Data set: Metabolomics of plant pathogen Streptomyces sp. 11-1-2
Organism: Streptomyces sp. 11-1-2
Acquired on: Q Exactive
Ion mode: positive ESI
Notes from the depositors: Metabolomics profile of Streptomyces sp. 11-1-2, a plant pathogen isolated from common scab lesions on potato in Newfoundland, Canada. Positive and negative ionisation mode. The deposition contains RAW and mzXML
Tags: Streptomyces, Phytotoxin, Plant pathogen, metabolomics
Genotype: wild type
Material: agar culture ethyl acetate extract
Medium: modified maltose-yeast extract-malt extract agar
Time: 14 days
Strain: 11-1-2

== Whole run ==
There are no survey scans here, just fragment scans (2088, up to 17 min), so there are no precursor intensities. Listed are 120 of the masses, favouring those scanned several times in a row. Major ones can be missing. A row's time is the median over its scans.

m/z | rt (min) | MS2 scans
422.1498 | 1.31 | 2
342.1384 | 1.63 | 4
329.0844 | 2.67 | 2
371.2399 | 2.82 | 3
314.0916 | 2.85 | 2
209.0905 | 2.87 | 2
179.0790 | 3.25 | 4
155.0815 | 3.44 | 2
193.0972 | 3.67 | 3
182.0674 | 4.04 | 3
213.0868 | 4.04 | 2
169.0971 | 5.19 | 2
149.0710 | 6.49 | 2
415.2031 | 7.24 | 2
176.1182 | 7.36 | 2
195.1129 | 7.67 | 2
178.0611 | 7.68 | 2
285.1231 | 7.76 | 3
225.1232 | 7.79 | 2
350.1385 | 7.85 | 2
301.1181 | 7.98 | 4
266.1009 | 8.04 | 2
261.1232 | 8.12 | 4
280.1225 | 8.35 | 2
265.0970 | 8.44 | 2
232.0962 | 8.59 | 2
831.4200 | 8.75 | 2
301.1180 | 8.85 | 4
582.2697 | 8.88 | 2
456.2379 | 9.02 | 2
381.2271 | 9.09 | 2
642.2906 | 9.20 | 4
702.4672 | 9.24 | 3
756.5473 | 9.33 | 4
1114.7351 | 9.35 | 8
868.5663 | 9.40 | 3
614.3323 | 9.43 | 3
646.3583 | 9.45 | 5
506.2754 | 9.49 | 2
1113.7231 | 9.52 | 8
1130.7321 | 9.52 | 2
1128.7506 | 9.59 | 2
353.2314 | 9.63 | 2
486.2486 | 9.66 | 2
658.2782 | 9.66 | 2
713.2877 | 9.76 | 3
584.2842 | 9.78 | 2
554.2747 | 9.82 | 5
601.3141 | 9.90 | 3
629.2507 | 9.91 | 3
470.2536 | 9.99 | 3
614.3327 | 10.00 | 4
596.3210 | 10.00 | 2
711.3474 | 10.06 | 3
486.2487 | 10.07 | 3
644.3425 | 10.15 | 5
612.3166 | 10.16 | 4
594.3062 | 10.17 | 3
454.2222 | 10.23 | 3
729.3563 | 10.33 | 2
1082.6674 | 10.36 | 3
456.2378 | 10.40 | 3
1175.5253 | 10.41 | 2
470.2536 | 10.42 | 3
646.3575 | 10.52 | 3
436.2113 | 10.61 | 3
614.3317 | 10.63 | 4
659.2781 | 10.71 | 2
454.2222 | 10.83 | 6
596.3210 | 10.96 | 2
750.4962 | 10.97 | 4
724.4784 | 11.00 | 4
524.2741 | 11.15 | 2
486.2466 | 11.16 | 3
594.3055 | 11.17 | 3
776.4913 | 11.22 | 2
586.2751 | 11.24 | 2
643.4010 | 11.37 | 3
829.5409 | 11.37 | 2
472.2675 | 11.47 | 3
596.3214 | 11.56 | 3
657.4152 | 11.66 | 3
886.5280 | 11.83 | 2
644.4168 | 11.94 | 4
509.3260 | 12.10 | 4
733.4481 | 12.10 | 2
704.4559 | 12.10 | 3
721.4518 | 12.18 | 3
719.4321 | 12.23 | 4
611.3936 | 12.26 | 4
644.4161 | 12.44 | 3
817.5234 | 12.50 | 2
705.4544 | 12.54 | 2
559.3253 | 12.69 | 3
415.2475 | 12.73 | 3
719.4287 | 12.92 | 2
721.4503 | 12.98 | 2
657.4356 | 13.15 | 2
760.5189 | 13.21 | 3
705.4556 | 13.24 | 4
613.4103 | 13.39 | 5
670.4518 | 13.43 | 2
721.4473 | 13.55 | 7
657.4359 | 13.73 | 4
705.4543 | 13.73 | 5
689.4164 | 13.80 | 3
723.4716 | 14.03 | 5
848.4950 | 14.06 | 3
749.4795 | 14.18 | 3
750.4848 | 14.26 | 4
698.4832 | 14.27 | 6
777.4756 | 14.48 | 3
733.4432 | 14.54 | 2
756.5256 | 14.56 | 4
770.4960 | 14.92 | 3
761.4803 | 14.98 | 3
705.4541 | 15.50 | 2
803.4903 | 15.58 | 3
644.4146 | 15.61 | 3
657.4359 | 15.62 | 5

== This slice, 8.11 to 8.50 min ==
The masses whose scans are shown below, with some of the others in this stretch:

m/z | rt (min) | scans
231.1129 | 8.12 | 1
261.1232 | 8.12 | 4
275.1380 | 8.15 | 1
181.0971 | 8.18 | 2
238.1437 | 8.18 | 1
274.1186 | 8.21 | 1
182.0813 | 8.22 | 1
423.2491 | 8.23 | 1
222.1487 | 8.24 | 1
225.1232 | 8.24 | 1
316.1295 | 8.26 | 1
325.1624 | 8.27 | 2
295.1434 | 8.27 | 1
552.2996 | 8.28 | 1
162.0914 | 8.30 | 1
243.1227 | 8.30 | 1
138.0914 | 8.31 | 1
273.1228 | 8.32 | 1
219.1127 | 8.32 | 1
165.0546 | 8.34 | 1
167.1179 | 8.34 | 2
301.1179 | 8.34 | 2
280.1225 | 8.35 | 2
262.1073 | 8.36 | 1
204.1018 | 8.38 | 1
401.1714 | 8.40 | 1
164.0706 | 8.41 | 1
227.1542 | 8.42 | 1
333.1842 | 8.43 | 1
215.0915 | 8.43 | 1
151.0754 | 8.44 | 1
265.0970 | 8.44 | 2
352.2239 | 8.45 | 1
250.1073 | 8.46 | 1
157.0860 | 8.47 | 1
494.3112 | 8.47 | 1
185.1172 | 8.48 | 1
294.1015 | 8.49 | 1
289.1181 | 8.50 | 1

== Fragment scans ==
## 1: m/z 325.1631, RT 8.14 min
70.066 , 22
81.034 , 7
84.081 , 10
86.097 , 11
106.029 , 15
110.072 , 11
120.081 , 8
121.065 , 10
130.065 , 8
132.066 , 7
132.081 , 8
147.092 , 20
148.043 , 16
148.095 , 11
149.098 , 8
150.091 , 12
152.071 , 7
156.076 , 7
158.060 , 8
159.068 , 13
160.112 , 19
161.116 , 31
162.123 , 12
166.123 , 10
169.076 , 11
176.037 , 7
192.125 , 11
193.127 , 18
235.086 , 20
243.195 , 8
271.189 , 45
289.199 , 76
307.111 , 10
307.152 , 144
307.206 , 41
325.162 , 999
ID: Low-mass fragments fit 166.123 C10H16NO+, 160.112 C11H14N+, 152.071 C8H10NO2+, 150.091 C9H12NO+, 147.092 C9H11N2+, 132.081 C9H10N+, 130.065 C9H8N+, 121.065 C8H9O+, 120.081 C8H10N+, 110.072 C5H8N3+, 86.097 C5H12N+, 84.081 C5H10N+, 70.066 C4H8N+. Possible markers: 70.066 (proline immonium). No formula scored well. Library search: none.

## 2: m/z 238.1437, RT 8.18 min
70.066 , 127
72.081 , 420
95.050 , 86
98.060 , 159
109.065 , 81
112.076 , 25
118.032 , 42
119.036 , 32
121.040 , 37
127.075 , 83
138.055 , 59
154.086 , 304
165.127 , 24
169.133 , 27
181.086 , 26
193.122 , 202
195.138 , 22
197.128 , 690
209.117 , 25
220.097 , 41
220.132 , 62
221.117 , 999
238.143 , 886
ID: Ion formula C13H20NO3+; adduct and structure open.
Peak formulas, by exact mass:
70.066 C4H8N+
72.081 C4H10N+
95.050 C6H7O+
98.060 C5H8NO+
109.065 C7H9O+
127.075 C7H11O2+
138.055 C7H8NO2+
154.086 C8H12NO2+ loss of C5H8O
193.122 C12H17O2+ loss of CH3NO
221.117 C13H17O3+ loss of NH3
238.143 C13H20NO3+ (precursor)

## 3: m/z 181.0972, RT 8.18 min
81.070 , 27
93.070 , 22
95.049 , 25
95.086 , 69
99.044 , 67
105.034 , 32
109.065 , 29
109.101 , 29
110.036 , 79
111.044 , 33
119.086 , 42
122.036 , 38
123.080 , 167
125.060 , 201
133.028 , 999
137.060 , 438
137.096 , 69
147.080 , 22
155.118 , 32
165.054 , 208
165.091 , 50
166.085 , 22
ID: Best ion formula, uncertain: C9H13N2O2+. This scan alone may not settle the call. Much of the strong signal is not assigned to this ion.

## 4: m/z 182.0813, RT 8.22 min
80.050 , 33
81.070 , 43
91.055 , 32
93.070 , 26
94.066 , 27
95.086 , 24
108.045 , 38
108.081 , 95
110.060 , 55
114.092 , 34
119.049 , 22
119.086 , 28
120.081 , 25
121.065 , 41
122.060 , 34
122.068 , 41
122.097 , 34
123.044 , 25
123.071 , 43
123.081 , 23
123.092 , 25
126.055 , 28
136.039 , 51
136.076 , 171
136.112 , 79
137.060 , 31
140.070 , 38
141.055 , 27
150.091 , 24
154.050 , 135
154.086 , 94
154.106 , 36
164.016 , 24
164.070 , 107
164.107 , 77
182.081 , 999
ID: Ion C9H12NO3+, likely [M+H]+ of C9H11NO3; structure open.
Peak formulas, by exact mass:
80.050 C5H6N+
81.070 C6H9+
91.055 C7H7+ loss of C2H5NO3
93.070 C7H9+ loss of C2H3NO3
94.066 C6H8N+ loss of C3H4O3
95.086 C7H11+ loss of C2HNO3
108.045 C6H6NO+ loss of C3H6O2
108.081 C7H10N+ loss of C2H2O3
110.060 C6H8NO+ loss of C3H4O2
119.049 C8H7O+ loss of CH5NO2
120.081 C8H10N+ loss of CH2O3
121.065 C8H9O+ loss of CH3NO2
122.060 C7H8NO+ loss of C2H4O2
123.044 C7H7O2+ loss of C2H5NO
123.081 C8H11O+ loss of CHNO2
126.055 C6H8NO2+ loss of C3H4O
136.039 C7H6NO2+ loss of C2H6O
136.076 C8H10NO+ loss of CH2O2
137.060 C8H9O2+ loss of CH3NO
140.070 C7H10NO2+ loss of C2H2O
141.055 C7H9O3+ loss of C2H3N
154.050 C7H8NO3+ loss of C2H4
154.086 C8H12NO2+ loss of CO
164.070 C9H10NO2+ loss of H2O
182.081 C9H12NO3+ (precursor)

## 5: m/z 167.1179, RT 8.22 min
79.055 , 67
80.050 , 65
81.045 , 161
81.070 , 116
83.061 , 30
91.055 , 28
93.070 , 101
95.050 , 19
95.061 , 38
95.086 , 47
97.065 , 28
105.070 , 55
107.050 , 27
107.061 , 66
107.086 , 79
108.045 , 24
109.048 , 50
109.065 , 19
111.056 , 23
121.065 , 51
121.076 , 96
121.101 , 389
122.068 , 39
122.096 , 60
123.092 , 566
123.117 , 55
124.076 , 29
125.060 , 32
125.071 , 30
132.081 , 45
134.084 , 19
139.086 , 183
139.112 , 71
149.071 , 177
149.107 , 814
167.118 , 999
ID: Ion formula C9H15N2O+; adduct and structure open.
Peak formulas, by exact mass:
79.055 C6H7+ loss of C3H8N2O
80.050 C5H6N+ loss of C4H9NO
81.045 C4H5N2+ loss of C5H10O
81.070 C6H9+ loss of C3H6N2O
93.070 C7H9+ loss of C2H6N2O
95.061 C5H7N2+ loss of C4H8O
95.086 C7H11+ loss of C2H4N2O
105.070 C8H9+ loss of CH6N2O
107.061 C6H7N2+ loss of C3H8O
107.086 C8H11+ loss of CH4N2O
121.065 C8H9O+ loss of CH6N2
121.076 C7H9N2+ loss of C2H6O
122.096 C8H12N+ loss of CH3NO
123.092 C7H11N2+ loss of C2H4O
132.081 C9H10N+ loss of H2O + NH3
139.086 C7H11N2O+ loss of C2H4
149.107 C9H13N2+ loss of H2O
167.118 C9H15N2O+ (precursor)

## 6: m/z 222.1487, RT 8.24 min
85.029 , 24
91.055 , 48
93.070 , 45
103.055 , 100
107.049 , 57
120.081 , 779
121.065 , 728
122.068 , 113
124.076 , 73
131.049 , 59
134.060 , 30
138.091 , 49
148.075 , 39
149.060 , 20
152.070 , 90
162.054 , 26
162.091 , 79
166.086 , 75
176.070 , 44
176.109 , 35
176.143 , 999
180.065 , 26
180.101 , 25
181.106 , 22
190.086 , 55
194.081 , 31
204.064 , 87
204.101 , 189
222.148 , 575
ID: Ion formula C13H20NO2+; adduct and structure open.
Peak formulas, by exact mass:
91.055 C7H7+
93.070 C7H9+
103.055 C8H7+
107.049 C7H7O+
120.081 C8H10N+
121.065 C8H9O+
124.076 C7H10NO+ loss of C6H10O
138.091 C8H12NO+ loss of C5H8O
152.070 C8H10NO2+ loss of C5H10
162.091 C10H12NO+ loss of C3H8O
166.086 C9H12NO2+ loss of C4H8
176.143 C12H18N+ loss of CH2O2
222.148 C13H20NO2+ (precursor)

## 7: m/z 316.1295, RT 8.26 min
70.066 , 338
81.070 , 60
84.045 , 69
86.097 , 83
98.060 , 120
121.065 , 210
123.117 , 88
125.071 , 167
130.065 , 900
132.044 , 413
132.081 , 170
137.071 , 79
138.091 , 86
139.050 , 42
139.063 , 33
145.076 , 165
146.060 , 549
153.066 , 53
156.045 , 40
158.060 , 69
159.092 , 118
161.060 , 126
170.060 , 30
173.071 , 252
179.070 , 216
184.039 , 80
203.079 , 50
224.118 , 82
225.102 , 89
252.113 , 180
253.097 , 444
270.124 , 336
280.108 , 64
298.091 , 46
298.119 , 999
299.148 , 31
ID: Ion C16H18N3O4+, likely [M+H]+ of C16H17N3O4; structure open.
Peak formulas, by exact mass:
70.066 C4H8N+
81.070 C6H9+
84.045 C4H6NO+
86.097 C5H12N+
98.060 C5H8NO+
121.065 C8H9O+
125.071 C6H9N2O+
130.065 C9H8N+
132.044 C8H6NO+
132.081 C9H10N+
137.071 C7H9N2O+
138.091 C8H12NO+
139.050 C6H7N2O2+
145.076 C9H9N2+
146.060 C9H8NO+
153.066 C7H9N2O2+
156.045 C10H6NO+
158.060 C10H8NO+
159.092 C10H11N2+
161.060 C10H9O2+
173.071 C10H9N2O+
179.070 C10H11O3+
184.039 C11H6NO2+
224.118 C14H14N3+ loss of C2H4O4
225.102 C14H13N2O+ loss of C2H5NO3
252.113 C15H14N3O+ loss of CH2O2 + H2O
253.097 C15H13N2O2+ loss of CH5NO2
270.124 C15H16N3O2+ loss of CH2O2
298.119 C16H16N3O3+ loss of H2O
Candidates for C16H17N3O4 [M+H]+, with the chance of each:
Asperochramide D, O=C1NC(CC2(O)C(=O)Nc3ccccc32)C(=O)N2CCCC12, p=0.34
O=C1C2CC3(O)c4cccc(O)c4NC3N2C(=O)C2CCCN12 (in silico), p=0.03
something else, p=0.63

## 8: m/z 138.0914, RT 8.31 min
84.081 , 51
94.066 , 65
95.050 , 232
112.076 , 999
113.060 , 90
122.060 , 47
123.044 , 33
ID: Ion formula C8H12NO+; adduct and structure open.
Peak formulas, by exact mass:
84.081 C5H10N+ loss of C3H2O
94.066 C6H8N+ loss of C2H4O
95.050 C6H7O+ loss of C2H5N
112.076 C6H10NO+ loss of C2H2
122.060 C7H8NO+ loss of CH4

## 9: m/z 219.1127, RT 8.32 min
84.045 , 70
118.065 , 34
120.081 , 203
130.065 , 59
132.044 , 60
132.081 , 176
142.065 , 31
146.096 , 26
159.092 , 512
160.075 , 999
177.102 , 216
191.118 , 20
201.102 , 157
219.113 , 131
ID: Ion C12H15N2O2+, likely [M+H]+ of C12H14N2O2; structure open.
Peak formulas, by exact mass:
84.045 C4H6NO+
120.081 C8H10N+ loss of C4H5NO2
130.065 C9H8N+ loss of C3H7NO2
132.044 C8H6NO+ loss of C4H9NO
132.081 C9H10N+ loss of C3H5NO2
159.092 C10H11N2+ loss of C2H4O2
160.075 C10H10NO+ loss of C2H5NO
177.102 C10H13N2O+ loss of C2H2O
201.102 C12H13N2O+ loss of H2O
219.113 C12H15N2O2+ (precursor)
Candidates for C12H14N2O2 [M+H]+, with the chance of each:
N-Acetylserotonin, CC(=O)NCCc1c[nH]c2ccc(O)cc12, p=0.11
3a-acetoxyl-1,2,3,3a,8,8a-hexahydropyrrolo-[2,3-b]indol, CC(=O)OC12CCNC1Nc1ccccc12, p=0.03
something else, p=0.86

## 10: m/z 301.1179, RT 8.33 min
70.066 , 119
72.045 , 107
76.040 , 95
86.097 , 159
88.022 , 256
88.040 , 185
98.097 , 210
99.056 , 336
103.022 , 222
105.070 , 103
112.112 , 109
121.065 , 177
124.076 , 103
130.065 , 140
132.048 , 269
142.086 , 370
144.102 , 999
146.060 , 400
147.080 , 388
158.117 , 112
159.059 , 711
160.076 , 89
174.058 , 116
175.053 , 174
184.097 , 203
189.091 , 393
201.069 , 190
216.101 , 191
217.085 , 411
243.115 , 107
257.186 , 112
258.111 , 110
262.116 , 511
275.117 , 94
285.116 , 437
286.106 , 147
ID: Ion formula C16H17N2O4+; adduct and structure open. This scan alone may not settle the call.

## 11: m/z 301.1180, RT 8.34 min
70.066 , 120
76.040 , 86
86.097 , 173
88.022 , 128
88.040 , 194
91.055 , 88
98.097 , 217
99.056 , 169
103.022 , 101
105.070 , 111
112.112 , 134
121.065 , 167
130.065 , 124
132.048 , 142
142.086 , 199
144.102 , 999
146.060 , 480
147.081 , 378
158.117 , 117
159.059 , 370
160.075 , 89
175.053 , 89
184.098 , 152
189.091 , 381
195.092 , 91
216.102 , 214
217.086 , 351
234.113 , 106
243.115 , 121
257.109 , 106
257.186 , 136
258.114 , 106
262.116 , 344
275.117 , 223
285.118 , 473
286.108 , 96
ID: Ion formula C16H17N2O4+; adduct and structure open. This scan alone may not settle the call.

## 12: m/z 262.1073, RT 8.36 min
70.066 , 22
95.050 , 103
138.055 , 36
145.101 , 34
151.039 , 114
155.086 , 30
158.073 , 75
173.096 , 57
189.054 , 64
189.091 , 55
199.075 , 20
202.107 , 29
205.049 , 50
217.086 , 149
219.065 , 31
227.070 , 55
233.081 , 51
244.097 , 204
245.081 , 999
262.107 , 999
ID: Ion formula C14H16NO4+; adduct and structure open. Likely class: Coumarins and derivatives.
Peak formulas, by exact mass:
95.050 C6H7O+
151.039 C8H7O3+
173.096 C12H13O+ loss of C2H3NO3
189.054 C11H9O3+ loss of C3H7NO
189.091 C12H13O2+ loss of C2H3NO2
205.049 C11H9O4+ loss of C3H7N
217.086 C13H13O3+ loss of CH3NO
227.070 C14H11O3+ loss of H2O + NH3
233.081 C13H13O4+ loss of CH3N
244.097 C14H14NO3+ loss of H2O
245.081 C14H13O4+ loss of NH3
262.107 C14H16NO4+ (precursor)

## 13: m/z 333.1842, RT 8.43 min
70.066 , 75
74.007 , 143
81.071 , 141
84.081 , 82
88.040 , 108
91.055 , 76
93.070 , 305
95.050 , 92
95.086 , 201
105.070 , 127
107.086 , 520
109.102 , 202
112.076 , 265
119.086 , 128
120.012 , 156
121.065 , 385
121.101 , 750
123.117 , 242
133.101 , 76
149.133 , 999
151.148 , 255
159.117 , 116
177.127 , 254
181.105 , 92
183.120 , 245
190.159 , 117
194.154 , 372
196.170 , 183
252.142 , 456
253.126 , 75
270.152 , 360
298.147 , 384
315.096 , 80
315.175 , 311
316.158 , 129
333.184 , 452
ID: Ion C15H29N2O4S+, likely [M+H]+ of C15H28N2O4S; structure open.
Peak formulas, by exact mass:
70.066 C4H8N+
74.007 C2H4NS+
81.071 C6H9+
84.081 C5H10N+
88.040 C3H6NO2+
91.055 C7H7+
93.070 C7H9+
95.050 C6H7O+
95.086 C7H11+
105.070 C8H9+
107.086 C8H11+
109.102 C8H13+
112.076 C6H10NO+
119.086 C9H11+
120.012 C3H6NO2S+
121.065 C8H9O+
121.101 C9H13+
123.117 C9H15+
133.101 C10H13+
149.133 C11H17+
151.148 C11H19+
159.117 C12H15+
177.127 C12H17O+
181.105 C11H17S+
183.120 C11H19S+
190.159 C13H20N+
194.154 C12H20NO+
196.170 C12H22NO+
252.142 C14H22NOS+
253.126 C14H21O2S+
270.152 C14H24NO2S+ loss of CH5NO2
315.175 C15H27N2O3S+ loss of H2O
316.158 C15H26NO4S+ loss of NH3
333.184 C15H29N2O4S+ (precursor)

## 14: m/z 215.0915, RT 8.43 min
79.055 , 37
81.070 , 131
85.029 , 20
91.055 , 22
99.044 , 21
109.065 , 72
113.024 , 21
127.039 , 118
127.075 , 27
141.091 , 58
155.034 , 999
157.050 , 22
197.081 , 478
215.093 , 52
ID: Ion C10H15O5+, likely [M+H]+ of C10H14O5; structure open.
Peak formulas, by exact mass:
81.070 C6H9+
109.065 C7H9O+
127.039 C6H7O3+ loss of C4H8O2
141.091 C8H13O2+ loss of C2H2O3
155.034 C7H7O4+ loss of C3H8O
197.081 C10H13O4+ loss of H2O
215.093 C10H15O5+ (precursor)

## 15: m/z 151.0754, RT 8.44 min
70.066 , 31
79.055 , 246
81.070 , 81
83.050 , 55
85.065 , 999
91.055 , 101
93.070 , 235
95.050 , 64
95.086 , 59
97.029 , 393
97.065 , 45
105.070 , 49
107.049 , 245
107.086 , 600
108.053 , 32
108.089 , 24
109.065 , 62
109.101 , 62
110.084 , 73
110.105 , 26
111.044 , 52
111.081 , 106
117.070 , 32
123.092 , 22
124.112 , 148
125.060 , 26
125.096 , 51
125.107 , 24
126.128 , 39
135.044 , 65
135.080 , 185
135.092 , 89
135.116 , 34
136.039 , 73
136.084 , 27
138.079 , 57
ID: Ion formula C9H11O2+; adduct and structure open.
Peak formulas, by exact mass:
79.055 C6H7+ loss of C3H4O2
81.070 C6H9+ loss of C3H2O2
83.050 C5H7O+ loss of C4H4O
85.065 C5H9O+ loss of C4H2O
91.055 C7H7+ loss of C2H4O2
93.070 C7H9+ loss of C2H2O2
95.050 C6H7O+ loss of C3H4O
95.086 C7H11+ loss of C2O2
97.029 C5H5O2+ loss of C4H6
97.065 C6H9O+ loss of C3H2O
105.070 C8H9+ loss of CH2O2
107.049 C7H7O+ loss of C2H4O
107.086 C8H11+ loss of CO2
109.065 C7H9O+ loss of C2H2O
111.044 C6H7O2+ loss of C3H4
135.044 C8H7O2+ loss of CH4

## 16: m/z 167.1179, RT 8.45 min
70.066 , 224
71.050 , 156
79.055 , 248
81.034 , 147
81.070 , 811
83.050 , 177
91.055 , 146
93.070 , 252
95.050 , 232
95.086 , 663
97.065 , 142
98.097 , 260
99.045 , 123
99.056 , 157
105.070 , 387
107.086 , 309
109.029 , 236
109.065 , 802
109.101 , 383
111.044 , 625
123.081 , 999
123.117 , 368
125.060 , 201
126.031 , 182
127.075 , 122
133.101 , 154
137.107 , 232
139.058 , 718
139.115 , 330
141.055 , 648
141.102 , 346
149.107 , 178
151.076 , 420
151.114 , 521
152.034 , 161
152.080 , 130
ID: Best ion formula, uncertain: C9H15N2O+. The call may need more than this one scan.
Peak formulas, by exact mass:
70.066 C4H8N+ loss of C5H7NO
71.050 C4H7O+ loss of C5H8N2
79.055 C6H7+ loss of C3H8N2O
81.034 C5H5O+ loss of C4H10N2
81.070 C6H9+ loss of C3H6N2O
83.050 C5H7O+ loss of C4H8N2
91.055 C7H7+ loss of C2H8N2O
93.070 C7H9+ loss of C2H6N2O
95.050 C6H7O+ loss of C3H8N2
95.086 C7H11+ loss of C2H4N2O
97.065 C6H9O+ loss of C3H6N2
98.097 C6H12N+ loss of C3H3NO
99.056 C4H7N2O+ loss of C5H8
105.070 C8H9+ loss of CH6N2O
107.086 C8H11+ loss of CH4N2O
109.065 C7H9O+ loss of C2H6N2
109.101 C8H13+ loss of CH2N2O
123.081 C8H11O+ loss of CH4N2
137.107 C8H13N2+ loss of CH2O
141.102 C7H13N2O+ loss of C2H2
149.107 C9H13N2+ loss of H2O

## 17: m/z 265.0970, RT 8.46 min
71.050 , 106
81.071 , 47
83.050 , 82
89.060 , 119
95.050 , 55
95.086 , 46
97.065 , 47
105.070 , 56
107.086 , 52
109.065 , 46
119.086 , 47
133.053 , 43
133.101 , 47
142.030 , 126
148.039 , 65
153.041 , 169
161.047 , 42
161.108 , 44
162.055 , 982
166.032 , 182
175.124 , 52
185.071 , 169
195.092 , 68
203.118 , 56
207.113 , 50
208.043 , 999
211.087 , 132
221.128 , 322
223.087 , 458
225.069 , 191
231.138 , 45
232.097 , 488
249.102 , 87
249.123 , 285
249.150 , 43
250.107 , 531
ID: Ion formula C16H13N2O2+; adduct and structure open. This scan alone may not settle the call. Much of the strong signal is not assigned to this ion.

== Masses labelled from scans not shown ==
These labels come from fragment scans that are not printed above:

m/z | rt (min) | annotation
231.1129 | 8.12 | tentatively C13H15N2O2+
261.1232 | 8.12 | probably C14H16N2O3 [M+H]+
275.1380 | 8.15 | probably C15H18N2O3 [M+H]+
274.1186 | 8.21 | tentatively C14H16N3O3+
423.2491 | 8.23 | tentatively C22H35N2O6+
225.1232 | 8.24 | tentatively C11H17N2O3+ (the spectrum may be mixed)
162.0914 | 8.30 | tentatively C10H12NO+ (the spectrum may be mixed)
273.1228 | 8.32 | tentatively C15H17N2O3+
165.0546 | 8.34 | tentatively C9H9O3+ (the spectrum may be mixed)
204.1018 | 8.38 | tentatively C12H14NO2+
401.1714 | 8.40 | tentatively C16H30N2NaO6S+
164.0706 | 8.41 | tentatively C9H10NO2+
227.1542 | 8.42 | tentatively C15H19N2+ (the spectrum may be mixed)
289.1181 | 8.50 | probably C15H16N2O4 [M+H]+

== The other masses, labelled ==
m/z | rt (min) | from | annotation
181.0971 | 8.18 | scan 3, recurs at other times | tentatively C9H13N2O2+ (the spectrum may be mixed) (perhaps background, or a peak's tail)
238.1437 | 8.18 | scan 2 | C13H20NO3+
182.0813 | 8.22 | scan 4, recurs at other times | probably C9H11NO3 [M+H]+ (perhaps background, or a peak's tail)
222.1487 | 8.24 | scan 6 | C13H20NO2+
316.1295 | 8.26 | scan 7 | probably C16H17N3O4 [M+H]+
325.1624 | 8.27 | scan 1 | not assigned
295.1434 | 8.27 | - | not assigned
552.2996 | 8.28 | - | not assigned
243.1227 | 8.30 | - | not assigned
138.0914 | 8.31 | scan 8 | C8H12NO+
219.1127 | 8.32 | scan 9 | probably C12H14N2O2 [M+H]+
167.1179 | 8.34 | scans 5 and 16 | C9H15N2O+
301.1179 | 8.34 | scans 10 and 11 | probably C16H17N2O4+
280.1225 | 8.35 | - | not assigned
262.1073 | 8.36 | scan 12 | C14H16NO4+
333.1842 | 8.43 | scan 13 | probably C15H28N2O4S [M+H]+
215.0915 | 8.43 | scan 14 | probably C10H14O5 [M+H]+
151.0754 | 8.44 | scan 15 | C9H11O2+
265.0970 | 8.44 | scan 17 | probably C16H13N2O2+ (the spectrum may be mixed)
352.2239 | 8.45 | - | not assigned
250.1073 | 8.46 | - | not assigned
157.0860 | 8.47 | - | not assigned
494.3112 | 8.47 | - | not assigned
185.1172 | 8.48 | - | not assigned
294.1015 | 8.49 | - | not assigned